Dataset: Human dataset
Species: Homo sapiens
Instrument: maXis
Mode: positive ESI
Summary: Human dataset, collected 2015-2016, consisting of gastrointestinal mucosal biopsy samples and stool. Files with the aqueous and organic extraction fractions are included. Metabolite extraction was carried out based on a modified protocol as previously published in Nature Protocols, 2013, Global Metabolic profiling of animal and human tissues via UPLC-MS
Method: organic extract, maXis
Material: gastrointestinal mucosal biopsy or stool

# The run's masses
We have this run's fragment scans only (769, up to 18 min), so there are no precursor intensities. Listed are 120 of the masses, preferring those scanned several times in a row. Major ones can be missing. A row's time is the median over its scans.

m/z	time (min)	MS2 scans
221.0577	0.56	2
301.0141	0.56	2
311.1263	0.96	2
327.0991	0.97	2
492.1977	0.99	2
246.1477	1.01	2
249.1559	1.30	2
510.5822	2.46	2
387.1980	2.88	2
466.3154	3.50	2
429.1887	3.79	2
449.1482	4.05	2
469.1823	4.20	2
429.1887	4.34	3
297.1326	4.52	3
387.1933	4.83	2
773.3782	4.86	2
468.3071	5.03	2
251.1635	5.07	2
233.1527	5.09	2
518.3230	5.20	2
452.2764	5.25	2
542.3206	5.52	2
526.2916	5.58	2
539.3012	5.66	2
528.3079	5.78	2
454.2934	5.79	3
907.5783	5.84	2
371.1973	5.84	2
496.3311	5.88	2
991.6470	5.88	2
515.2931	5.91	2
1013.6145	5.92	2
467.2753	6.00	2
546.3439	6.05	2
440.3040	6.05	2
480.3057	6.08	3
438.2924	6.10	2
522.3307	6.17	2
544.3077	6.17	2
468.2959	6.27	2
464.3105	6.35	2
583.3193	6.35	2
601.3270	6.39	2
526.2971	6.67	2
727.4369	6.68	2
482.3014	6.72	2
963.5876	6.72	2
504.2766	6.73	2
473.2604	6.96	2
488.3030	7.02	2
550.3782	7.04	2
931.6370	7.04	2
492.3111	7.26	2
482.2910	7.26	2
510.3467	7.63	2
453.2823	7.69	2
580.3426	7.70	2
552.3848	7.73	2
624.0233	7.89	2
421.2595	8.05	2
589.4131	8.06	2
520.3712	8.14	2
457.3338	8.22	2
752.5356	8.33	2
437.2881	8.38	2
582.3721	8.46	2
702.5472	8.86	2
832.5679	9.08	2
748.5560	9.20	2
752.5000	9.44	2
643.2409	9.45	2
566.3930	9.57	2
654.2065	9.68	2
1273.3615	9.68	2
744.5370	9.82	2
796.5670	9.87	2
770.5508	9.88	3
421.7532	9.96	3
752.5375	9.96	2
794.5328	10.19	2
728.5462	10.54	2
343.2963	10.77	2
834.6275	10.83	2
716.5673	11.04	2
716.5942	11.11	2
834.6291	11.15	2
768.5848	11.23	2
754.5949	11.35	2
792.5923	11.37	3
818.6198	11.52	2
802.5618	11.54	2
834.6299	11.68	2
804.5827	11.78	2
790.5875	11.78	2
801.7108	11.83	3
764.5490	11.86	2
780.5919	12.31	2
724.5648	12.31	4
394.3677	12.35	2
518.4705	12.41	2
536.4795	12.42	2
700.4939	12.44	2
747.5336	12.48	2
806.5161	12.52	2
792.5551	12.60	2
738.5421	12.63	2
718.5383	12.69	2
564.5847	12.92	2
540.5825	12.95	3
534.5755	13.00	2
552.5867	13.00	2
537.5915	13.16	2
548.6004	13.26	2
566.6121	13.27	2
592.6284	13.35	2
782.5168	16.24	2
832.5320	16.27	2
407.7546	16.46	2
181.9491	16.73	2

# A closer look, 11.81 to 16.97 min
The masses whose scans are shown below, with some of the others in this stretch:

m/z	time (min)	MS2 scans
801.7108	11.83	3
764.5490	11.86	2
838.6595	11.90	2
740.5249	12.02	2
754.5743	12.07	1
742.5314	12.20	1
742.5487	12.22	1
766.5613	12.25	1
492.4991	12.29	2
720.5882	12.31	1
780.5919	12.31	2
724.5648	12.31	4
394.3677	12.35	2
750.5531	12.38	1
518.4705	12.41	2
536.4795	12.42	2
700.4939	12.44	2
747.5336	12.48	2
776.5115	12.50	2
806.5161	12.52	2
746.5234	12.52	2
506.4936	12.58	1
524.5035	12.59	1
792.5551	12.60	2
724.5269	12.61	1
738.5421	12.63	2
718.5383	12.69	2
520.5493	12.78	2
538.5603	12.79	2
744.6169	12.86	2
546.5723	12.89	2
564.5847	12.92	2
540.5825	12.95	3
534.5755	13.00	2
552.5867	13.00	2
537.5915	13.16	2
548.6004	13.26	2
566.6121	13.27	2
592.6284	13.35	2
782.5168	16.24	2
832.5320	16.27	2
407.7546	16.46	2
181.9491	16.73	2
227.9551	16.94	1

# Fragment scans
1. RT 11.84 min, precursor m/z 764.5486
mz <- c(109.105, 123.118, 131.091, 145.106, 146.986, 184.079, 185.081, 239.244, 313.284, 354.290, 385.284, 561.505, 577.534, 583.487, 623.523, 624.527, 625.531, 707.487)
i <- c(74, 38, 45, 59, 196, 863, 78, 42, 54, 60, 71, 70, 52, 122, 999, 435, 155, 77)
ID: Tentative composition C40H79NO10P+. A better scan would help confirm this. Estimated probability 0.69.

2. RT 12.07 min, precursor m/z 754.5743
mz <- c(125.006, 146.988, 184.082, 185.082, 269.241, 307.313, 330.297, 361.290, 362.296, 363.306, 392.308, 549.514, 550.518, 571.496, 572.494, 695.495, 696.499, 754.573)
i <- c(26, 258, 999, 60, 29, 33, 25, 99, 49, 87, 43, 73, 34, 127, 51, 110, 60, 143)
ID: Tentative composition C43H81NO7P+. A better scan would help confirm this.

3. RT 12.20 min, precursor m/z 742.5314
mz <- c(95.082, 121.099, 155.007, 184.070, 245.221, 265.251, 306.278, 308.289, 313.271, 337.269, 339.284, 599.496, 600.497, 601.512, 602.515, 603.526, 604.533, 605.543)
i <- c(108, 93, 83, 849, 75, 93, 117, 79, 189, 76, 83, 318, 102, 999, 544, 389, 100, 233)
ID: Peaks explained: 602.515 C38H68NO4+, 313.271 C19H37O3+. Ion formula C41H77NO8P+; adduct and structure open. Estimated probability 0.99.

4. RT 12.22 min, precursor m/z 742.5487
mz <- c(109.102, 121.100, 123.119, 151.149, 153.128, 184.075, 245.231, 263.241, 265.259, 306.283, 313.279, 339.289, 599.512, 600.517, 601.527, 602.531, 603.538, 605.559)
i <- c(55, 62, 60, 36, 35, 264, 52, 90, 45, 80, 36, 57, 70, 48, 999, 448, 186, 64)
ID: Mass differences fit C2H8NO4P to 601.527. Small ions: 109.102 C8H13+.

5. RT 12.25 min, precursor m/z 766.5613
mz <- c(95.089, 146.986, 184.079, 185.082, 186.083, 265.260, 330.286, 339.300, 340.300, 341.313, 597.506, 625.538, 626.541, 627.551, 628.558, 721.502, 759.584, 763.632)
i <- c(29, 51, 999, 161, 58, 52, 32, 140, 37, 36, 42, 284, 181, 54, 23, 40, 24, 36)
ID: Mass differences fit C2H8NO4P to 625.538. Peaks explained: 721.502 C38H74O10P+, 625.538 C38H73O6+, 597.506 C36H69O6+. Tentative composition C40H81NO10P+. Much of the strong signal is not assigned to this ion.

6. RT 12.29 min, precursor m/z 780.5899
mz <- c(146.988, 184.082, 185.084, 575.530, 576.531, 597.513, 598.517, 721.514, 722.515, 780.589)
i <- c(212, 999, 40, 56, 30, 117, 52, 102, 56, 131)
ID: Mass differences fit C3H9N to 721.514. Tentative composition C45H83NO7P+. A better scan would help confirm this.

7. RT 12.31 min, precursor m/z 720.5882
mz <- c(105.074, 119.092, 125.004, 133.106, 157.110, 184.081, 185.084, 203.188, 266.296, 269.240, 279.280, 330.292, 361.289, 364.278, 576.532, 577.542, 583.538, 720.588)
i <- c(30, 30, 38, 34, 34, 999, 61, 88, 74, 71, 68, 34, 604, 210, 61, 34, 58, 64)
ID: Ion formula C40H83NO7P+; adduct and structure open. A better scan would help confirm this.

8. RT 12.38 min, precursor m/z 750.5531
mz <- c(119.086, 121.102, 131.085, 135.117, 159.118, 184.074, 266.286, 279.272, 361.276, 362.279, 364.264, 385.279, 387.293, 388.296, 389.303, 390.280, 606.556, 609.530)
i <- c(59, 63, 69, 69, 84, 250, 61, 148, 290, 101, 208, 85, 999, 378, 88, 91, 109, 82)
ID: Small ions: 159.118 C12H15+, 135.117 C10H15+, 121.102 C9H13+, 119.086 C9H11+. Formula candidates: C43H76NO9+, score 0.11.

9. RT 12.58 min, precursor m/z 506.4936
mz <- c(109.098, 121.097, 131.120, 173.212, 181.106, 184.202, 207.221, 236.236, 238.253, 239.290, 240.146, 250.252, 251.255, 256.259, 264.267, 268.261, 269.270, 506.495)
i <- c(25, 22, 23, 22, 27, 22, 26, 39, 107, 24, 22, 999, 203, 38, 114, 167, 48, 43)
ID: Assigned product ions: 268.261 C17H34NO+, 264.267 C18H34N+, 250.252 C17H32N+, 238.253 C16H32N+. Likely formula C33H65NO3 ([M+H-H2O]+, ion C33H64NO2+). Estimated probability 0.95.

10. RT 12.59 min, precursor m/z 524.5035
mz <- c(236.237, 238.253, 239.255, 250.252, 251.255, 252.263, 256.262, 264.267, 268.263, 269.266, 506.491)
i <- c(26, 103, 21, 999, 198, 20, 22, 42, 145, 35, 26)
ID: Comes out with scan 9, and together they fit one molecule, C33H65NO3, as [M+H-H2O]+ there and [M+H]+ here. That would make the ion C33H66NO3+.

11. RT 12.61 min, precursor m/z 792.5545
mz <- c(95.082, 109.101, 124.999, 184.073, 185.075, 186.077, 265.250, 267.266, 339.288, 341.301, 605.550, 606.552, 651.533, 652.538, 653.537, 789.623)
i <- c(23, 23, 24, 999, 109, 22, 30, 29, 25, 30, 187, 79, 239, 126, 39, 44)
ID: Peaks explained: 652.538 C39H75NO4P+, 605.550 C39H73O4+, 184.073 C5H15NO4P+. Ion formula C45H79NO8P+; adduct and structure open. Estimated probability 0.97. Likely class: Glycerophospholipids.

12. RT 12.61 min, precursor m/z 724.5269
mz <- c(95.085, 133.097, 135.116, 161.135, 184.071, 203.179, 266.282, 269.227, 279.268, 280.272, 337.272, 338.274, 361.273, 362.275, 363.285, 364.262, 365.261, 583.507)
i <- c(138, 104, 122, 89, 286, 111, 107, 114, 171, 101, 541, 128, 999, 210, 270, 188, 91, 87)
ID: Ion formula C41H75NO7P+; adduct and structure open. Estimated probability 0.92. Likely class: Glycerophospholipids. A better scan would help confirm this.

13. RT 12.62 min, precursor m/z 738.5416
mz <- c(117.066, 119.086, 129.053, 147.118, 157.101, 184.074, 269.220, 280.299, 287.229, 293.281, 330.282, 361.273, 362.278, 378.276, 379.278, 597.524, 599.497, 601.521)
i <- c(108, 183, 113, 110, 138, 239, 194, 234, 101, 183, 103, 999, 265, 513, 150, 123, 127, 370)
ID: Ion formula C42H77NO7P+; adduct and structure open. Estimated probability 1.00.

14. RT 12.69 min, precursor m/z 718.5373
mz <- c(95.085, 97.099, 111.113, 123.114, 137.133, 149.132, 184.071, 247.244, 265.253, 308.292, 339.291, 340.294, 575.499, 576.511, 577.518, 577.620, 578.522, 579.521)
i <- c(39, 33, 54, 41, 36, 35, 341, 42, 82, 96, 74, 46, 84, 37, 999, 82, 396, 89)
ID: Ion formula C39H77NO8P+; adduct and structure open. Estimated probability 1.00. Likely class: Glycerophospholipids.

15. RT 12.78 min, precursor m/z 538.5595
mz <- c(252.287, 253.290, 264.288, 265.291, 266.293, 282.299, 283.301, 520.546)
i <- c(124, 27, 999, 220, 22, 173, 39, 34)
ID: Tentative composition C35H72NO2+. A better scan would help confirm this. Much of the strong signal is not assigned to this ion.

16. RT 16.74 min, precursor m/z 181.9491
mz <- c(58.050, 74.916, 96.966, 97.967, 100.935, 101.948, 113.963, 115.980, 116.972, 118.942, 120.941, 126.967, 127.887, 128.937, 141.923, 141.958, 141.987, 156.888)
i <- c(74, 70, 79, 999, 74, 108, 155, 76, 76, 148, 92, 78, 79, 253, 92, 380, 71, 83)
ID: Reads as inorganic or metal-containing ion. A better scan would help confirm this. Estimated probability 0.77.

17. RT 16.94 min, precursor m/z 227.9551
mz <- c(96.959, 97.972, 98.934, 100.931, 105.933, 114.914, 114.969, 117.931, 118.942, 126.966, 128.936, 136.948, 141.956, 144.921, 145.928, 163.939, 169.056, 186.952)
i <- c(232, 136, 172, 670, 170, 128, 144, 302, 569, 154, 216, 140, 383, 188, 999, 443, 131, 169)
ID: Mass differences fit CH2O2 + H2O to 163.939, C3H2O3 to 141.956.

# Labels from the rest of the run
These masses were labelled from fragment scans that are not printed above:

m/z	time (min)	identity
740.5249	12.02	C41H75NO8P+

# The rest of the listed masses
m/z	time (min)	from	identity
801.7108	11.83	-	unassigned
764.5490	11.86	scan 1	tentatively C40H79NO10P+
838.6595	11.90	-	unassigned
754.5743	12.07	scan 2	tentatively C43H81NO7P+
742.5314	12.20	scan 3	C41H77NO8P+
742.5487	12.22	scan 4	unassigned
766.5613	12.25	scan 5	tentatively C40H81NO10P+ (the spectrum may be mixed)
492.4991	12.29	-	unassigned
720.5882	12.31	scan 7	probably C40H83NO7P+
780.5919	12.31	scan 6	tentatively C45H83NO7P+
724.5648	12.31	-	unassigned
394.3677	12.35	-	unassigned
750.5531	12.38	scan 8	unassigned
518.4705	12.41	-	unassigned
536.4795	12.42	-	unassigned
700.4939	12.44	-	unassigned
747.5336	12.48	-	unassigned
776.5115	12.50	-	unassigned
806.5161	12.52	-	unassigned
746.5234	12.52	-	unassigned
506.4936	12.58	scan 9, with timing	probably [M+H-H2O]+ of the molecule that gives 524.5035 (C33H65NO3)
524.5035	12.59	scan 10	probably C33H65NO3 [M+H]+
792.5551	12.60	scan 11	C45H79NO8P+
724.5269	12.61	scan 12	probably C41H75NO7P+
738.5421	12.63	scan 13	C42H77NO7P+
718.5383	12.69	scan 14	C39H77NO8P+
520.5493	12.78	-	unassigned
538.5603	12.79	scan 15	tentatively C35H72NO2+ (the spectrum may be mixed)
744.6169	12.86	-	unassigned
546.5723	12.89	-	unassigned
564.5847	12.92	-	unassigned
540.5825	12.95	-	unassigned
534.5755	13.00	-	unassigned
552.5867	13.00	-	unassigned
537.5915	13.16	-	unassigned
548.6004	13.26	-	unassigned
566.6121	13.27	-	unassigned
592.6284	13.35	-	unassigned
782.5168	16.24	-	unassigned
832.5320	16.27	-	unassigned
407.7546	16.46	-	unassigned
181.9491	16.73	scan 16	probably an inorganic or metal-containing ion
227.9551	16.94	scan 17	unassigned

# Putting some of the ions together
- At 12.59 min, 2 masses probably come from one molecule, C33H65NO3: 524.5035 [M+H]+ and 506.4936 [M+H-H2O]+.